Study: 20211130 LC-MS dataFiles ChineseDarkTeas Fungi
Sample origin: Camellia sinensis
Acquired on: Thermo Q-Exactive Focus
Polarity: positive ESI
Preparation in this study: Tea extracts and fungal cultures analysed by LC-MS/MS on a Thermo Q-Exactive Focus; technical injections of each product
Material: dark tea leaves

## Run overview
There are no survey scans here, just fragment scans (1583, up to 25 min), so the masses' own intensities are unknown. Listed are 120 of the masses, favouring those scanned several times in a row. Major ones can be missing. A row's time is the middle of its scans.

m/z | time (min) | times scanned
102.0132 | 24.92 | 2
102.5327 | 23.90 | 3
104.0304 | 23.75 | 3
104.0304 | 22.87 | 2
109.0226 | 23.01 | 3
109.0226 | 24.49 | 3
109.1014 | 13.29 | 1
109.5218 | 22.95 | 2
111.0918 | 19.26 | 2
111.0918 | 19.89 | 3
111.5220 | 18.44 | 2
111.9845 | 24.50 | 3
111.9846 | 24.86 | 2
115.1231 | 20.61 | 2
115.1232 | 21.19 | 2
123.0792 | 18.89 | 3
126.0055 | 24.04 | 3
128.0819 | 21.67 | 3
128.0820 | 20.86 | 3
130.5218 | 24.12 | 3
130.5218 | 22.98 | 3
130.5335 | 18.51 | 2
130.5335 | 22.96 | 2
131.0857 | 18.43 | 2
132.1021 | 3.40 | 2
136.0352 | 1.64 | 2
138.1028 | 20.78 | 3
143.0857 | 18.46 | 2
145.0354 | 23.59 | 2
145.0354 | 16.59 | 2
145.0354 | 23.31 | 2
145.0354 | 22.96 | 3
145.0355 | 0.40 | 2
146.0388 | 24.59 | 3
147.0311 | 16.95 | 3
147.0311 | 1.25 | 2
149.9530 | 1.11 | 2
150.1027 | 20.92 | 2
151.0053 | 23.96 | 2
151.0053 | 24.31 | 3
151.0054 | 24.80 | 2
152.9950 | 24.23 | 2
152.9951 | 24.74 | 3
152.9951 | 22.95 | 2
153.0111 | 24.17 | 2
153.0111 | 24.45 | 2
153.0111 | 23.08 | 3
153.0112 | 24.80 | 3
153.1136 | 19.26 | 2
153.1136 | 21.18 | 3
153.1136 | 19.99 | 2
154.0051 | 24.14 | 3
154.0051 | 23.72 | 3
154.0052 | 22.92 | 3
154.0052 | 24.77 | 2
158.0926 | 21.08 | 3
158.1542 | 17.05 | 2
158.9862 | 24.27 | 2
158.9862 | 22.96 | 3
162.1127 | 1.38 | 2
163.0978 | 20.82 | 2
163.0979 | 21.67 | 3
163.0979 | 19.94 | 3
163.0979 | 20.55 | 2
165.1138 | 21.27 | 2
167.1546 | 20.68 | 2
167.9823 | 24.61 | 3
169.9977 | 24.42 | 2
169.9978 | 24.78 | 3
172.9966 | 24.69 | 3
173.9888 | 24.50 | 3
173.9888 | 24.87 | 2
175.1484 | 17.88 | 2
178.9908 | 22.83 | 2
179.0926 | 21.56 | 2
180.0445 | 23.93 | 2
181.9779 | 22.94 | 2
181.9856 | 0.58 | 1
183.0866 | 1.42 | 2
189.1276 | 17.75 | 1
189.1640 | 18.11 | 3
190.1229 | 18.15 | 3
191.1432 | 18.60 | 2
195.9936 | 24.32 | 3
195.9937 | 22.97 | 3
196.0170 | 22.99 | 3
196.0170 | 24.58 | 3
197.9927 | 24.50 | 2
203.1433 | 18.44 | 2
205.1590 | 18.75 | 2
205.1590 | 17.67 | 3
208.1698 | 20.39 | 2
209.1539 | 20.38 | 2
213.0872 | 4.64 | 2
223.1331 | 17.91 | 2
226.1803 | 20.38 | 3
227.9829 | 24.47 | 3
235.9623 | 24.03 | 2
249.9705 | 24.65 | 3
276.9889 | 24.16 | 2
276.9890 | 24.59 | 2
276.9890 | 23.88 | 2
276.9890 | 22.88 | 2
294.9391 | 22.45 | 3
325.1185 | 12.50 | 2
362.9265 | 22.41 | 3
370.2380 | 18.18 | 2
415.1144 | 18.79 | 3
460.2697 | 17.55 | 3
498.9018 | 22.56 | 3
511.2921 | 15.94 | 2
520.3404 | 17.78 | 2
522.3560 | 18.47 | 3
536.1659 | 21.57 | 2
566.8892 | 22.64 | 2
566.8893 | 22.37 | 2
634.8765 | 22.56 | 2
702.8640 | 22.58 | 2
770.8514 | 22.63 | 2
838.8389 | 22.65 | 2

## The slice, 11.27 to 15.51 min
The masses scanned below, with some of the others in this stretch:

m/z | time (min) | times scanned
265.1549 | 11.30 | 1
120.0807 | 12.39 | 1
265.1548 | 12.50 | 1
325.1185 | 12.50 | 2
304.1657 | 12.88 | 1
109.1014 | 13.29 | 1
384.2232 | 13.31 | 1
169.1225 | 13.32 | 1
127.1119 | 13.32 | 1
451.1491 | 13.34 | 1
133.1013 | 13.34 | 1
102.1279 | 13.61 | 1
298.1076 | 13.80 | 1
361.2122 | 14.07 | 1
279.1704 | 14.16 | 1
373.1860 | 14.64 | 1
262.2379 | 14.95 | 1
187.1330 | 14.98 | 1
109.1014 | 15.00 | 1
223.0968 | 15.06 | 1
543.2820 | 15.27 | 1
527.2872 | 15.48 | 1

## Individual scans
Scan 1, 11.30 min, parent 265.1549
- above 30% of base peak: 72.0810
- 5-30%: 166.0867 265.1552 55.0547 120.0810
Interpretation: Likely Valylphenylalanine, CC(C)C(N)C(=O)NC(Cc1ccccc1)C(=O)O or a close isomer (C14H20N2O3, [M+H]+). (p = 0.77). Likely class: Carboxylic acids and derivatives.
Peaks:
  265.1552 C14H21N2O3+ (precursor)
  166.0867 C9H12NO2+ (C5H9NO lost)
  120.0810 C8H10N+
  72.0810 C4H10N+
  55.0547 C4H7+

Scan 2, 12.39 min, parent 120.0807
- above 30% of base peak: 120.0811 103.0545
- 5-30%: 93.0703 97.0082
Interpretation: Composition C8H10N+; not identified further. (p = 1.00).
Peaks:
  120.0811 C8H10N+ (precursor)
  103.0545 C8H7+ (NH3 lost)
  93.0703 C7H9+ (HCN lost)

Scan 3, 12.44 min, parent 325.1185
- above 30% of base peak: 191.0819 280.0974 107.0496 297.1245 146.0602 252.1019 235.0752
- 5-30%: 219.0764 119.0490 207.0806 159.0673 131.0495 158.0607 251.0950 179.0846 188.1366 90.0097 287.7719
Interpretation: C18H17N2O4+; most likely C18H16N2O4 as [M+H]+. No structure assigned. (p = 0.87).
Peaks:
  297.1245 C17H17N2O3+ (CO lost)
  280.0974 C17H14NO3+ (CH3NO lost)
  252.1019 C16H14NO2+ (C2H3NO2 lost)
  235.0752 C16H11O2+ (C2H6N2O2 lost)
  219.0764 C11H11N2O3+
  207.0806 C15H11O+
  191.0819 C10H11N2O2+
  158.0607 C10H8NO+
  146.0602 C9H8NO+
  131.0495 C9H7O+
  119.0490 C8H7O+
  107.0496 C7H7O+
Structure candidates for C18H16N2O4 [M+H]+, most likely first:
  O=CNC(=Cc1ccc(O)cc1)C(=Cc1ccc(O)cc1)NC=O: 45%
  mycocyclosin, O=C1NC2Cc3ccc(O)c(c3)-c3cc(ccc3O)CC1NC2=O: 6%
  Pyrenochaetamide A, O=CNC=Cc1ccc(O)c(-c2cc(C=CNC=O)ccc2O)c1: 4%
  O=CNC(=Cc1ccc(O)cc1)C(=Cc1cccc(O)c1)NC=O: 3%
  none of these: 42%

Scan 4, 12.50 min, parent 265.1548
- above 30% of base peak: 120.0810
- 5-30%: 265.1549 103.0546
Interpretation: Likely Phenylalanylvaline, CC(C)C(NC(=O)C(N)Cc1ccccc1)C(=O)O or a close isomer (C14H20N2O3, [M+H]+). (p = 0.79). Likely class: Carboxylic acids and derivatives.
Peaks:
  265.1549 C14H21N2O3+ (precursor)
  120.0810 C8H10N+
  103.0546 C8H7+

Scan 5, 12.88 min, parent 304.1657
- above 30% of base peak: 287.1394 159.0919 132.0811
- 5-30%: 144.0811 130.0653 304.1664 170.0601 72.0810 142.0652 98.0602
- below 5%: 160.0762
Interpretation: Likely tryptophylvaline, CC(C)C(NC(=O)C(N)Cc1c[nH]c2ccccc12)C(=O)O or a close isomer (C16H21N3O3, [M+H]+). (p = 0.74). Likely class: Carboxylic acids and derivatives.
Peaks:
  304.1664 C16H22N3O3+ (precursor)
  287.1394 C16H19N2O3+ (NH3 lost)
  170.0601 C11H8NO+
  160.0762 C10H10NO+
  159.0919 C10H11N2+
  144.0811 C10H10N+
  142.0652 C10H8N+
  132.0811 C9H10N+
  130.0653 C9H8N+
  98.0602 C5H8NO+
  72.0810 C4H10N+

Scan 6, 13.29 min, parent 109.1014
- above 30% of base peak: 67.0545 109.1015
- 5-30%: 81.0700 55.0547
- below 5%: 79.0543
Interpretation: Composition C8H13+; not identified further. (p = 1.00).
Peaks:
  109.1015 C8H13+ (precursor)
  81.0700 C6H9+ (C2H4 lost)
  67.0545 C5H7+ (C3H6 lost)
  55.0547 C4H7+ (C4H6 lost)

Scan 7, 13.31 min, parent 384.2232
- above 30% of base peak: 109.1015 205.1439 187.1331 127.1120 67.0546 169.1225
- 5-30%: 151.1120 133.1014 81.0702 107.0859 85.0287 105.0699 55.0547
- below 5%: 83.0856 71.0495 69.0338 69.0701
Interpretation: C16H34NO9+; most likely C16H30O9 as [M+NH4]+. No structure assigned. (p = 0.98).
Peaks:
  205.1439 C10H21O4+
  187.1331 C10H19O3+
  169.1225 C10H17O2+
  151.1120 C10H15O+
  133.1014 C10H13+
  127.1120 C8H15O+
  109.1015 C8H13+
  107.0859 C8H11+
  105.0699 C8H9+
  85.0287 C4H5O2+
  83.0856 C6H11+
  81.0702 C6H9+
  67.0546 C5H7+
  55.0547 C4H7+

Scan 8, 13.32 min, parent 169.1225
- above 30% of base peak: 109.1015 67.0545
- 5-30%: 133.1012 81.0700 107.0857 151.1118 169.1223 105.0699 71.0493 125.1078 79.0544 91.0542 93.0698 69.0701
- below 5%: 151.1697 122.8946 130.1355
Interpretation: Composition C10H17O2+; not identified further. (p = 1.00).
Peaks:
  169.1223 C10H17O2+ (precursor)
  151.1118 C10H15O+ (H2O lost)
  133.1012 C10H13+ (2 H2O lost)
  109.1015 C8H13+ (C2H4O2 lost)
  107.0857 C8H11+ (C2H6O2 lost)
  105.0699 C8H9+
  93.0698 C7H9+ (C3H8O2 lost)
  91.0542 C7H7+
  81.0700 C6H9+ (C4H8O2 lost)
  79.0544 C6H7+ (C4H10O2 lost)
  71.0493 C4H7O+ (C6H10O lost)
  69.0701 C5H9+
  67.0545 C5H7+

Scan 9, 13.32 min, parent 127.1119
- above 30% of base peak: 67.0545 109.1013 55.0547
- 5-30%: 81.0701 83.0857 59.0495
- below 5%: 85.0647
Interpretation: Composition C8H15O+; not identified further. (p = 1.00).
Peaks:
  109.1013 C8H13+ (H2O lost)
  83.0857 C6H11+ (C2H4O lost)
  81.0701 C6H9+ (C2H6O lost)
  67.0545 C5H7+ (C3H8O lost)
  59.0495 C3H7O+ (C5H8 lost)
  55.0547 C4H7+ (C4H8O lost)

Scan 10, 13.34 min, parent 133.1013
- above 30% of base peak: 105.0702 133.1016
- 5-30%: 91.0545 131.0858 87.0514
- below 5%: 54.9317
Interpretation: Composition C10H13+; not identified further. May be an in-source fragment. (p = 1.00).
Peaks:
  133.1016 C10H13+ (precursor)
  105.0702 C8H9+ (C2H4 lost)
  91.0545 C7H7+ (C3H6 lost)

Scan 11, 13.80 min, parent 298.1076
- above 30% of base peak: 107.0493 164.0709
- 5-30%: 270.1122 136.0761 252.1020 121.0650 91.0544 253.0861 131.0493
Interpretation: Composition C17H16NO4+; not identified further. (p = 0.99).
Peaks:
  270.1122 C16H16NO3+ (CO lost)
  253.0861 C16H13O3+ (CH3NO lost)
  252.1020 C16H14NO2+ (CH2O2 lost)
  164.0709 C9H10NO2+
  136.0761 C8H10NO+
  131.0493 C9H7O+
  121.0650 C8H9O+
  107.0493 C7H7O+
  91.0544 C7H7+

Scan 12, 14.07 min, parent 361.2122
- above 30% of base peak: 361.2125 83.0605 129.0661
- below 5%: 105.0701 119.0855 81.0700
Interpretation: Composition C20H29N2O4+; not identified further. (p = 0.96).
Peaks:
  361.2125 C20H29N2O4+ (precursor)
  129.0661 C5H9N2O2+
  119.0855 C9H11+
  105.0701 C8H9+
  83.0605 C4H7N2+

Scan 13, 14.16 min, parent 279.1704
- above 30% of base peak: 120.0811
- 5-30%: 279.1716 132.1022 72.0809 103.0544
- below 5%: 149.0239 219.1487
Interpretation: C15H23N2O3+; most likely C15H22N2O3 as [M+H]+. No structure assigned. (p = 0.83). Likely class: Carboxylic acids and derivatives.
Peaks:
  279.1716 C15H23N2O3+ (precursor)
  149.0239 C8H5O3+
  132.1022 C6H14NO2+
  120.0811 C8H10N+
  103.0544 C8H7+
  72.0809 C4H10N+

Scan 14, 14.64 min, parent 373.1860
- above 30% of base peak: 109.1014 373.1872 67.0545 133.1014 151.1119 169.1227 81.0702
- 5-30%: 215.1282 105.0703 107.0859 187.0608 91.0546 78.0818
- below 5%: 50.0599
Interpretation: Best ion formula, uncertain: C18H29O8+. (p = 0.86).
Peaks:
  373.1872 C18H29O8+ (precursor)
  215.1282 C11H19O4+
  187.0608 C8H11O5+
  169.1227 C10H17O2+
  151.1119 C10H15O+
  133.1014 C10H13+
  109.1014 C8H13+
  107.0859 C8H11+
  105.0703 C8H9+
  91.0546 C7H7+
  81.0702 C6H9+
  67.0545 C5H7+

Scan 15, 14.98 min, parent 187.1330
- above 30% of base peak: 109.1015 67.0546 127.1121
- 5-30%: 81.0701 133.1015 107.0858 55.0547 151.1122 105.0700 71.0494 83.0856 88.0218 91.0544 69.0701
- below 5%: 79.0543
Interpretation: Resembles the [M+H]+ spectrum of 3-hydroxy-8-undecenoic acid (CCC=CCCCCC(O)CC(=O)O, m/z 201.1485); the precursor differs by -CH2. Ion C10H19O3+, neutral C10H18O3. Probably one CH2 fewer (demethylated form or lower homolog); the site is not known. Treat the relationship as a lead only.
Peaks:
  151.1122 C10H15O+ (2 H2O lost)
  133.1015 C10H13+ (3 H2O lost)
  127.1121 C8H15O+ (C2H4O2 lost)
  109.1015 C8H13+ (C2H6O3 lost)
  107.0858 C8H11+
  105.0700 C8H9+
  91.0544 C7H7+
  83.0856 C6H11+
  81.0701 C6H9+
  79.0543 C6H7+
  71.0494 C4H7O+
  69.0701 C5H9+
  67.0546 C5H7+
  55.0547 C4H7+

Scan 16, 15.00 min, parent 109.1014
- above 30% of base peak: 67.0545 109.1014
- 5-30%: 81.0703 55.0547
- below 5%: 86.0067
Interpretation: Composition C8H13+; not identified further. (p = 1.00).
Peaks:
  109.1014 C8H13+ (precursor)
  81.0703 C6H9+ (C2H4 lost)
  67.0545 C5H7+ (C3H6 lost)
  55.0547 C4H7+ (C4H6 lost)

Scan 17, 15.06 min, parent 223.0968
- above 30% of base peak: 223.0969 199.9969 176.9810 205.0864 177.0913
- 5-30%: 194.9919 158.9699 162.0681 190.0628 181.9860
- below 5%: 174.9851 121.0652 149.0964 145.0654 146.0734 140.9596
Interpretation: C12H15O4+; most likely C12H14O4 as [M+H]+. No structure assigned.

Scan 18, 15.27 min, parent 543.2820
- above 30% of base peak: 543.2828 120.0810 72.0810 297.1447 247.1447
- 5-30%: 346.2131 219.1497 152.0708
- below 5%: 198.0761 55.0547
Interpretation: C28H39N4O7+; most likely C28H38N4O7 as [M+H]+. No structure assigned. (p = 1.00). Likely class: Carboxylic acids and derivatives.
Peaks:
  543.2828 C28H39N4O7+ (precursor)
  346.2131 C19H28N3O3+
  297.1447 C14H21N2O5+
  247.1447 C14H19N2O2+
  219.1497 C13H19N2O+
  152.0708 C8H10NO2+
  120.0810 C8H10N+
  72.0810 C4H10N+
Structure candidates for C28H38N4O7 [M+H]+, most likely first:
  CC(C)C(NC(=O)C(N)Cc1ccccc1)C(=O)NC(C(=O)NC(Cc1ccc(O)c(O)c1)C(=O)O)C(C)C (in silico): 11%
  none of these: 89%

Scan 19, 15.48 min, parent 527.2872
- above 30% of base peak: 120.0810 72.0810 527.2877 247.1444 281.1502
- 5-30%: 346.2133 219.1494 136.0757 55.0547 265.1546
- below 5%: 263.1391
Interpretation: Tentatively Val-Phe-Val-Tyr, CC(C)C(N)C(=O)NC(Cc1ccccc1)C(=O)NC(C(=O)NC(Cc1ccc(O)cc1)C(=O)O)C(C)C or a related isomer (C28H38N4O6, [M+H]+). (p = 0.53).
Peaks:
  527.2877 C28H39N4O6+ (precursor)
  346.2133 C19H28N3O3+
  281.1502 C14H21N2O4+
  265.1546 C14H21N2O3+
  247.1444 C14H19N2O2+
  219.1494 C13H19N2O+
  136.0757 C8H10NO+
  120.0810 C8H10N+
  72.0810 C4H10N+
  55.0547 C4H7+

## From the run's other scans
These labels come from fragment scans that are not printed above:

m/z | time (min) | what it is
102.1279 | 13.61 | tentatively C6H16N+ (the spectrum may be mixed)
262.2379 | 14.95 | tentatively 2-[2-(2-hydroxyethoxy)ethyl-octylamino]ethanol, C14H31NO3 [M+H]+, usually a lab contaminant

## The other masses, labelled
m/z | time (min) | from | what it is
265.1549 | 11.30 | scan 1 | likely Valylphenylalanine or an isomer, C14H20N2O3 [M+H]+
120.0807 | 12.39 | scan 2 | C8H10N+
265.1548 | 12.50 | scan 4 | likely Phenylalanylvaline or an isomer, C14H20N2O3 [M+H]+
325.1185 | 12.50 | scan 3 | probably C18H16N2O4 [M+H]+
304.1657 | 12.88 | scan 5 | likely tryptophylvaline or an isomer, C16H21N3O3 [M+H]+
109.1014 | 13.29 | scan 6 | C8H13+
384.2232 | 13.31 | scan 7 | probably C16H30O9 [M+NH4]+
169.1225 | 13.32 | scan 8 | C10H17O2+
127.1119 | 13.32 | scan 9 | C8H15O+
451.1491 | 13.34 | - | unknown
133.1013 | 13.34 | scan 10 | C10H13+
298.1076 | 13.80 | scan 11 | C17H16NO4+
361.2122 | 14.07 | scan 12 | C20H29N2O4+
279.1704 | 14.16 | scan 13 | probably C15H22N2O3 [M+H]+
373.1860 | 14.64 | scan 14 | tentatively C18H29O8+
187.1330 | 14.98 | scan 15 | probably C10H18O3 [M+H]+
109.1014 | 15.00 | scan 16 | C8H13+
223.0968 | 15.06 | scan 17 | probably C12H14O4 [M+H]+
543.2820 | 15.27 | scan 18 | probably C28H38N4O7 [M+H]+
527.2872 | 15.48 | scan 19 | tentatively Val-Phe-Val-Tyr or an isomer, C28H38N4O6 [M+H]+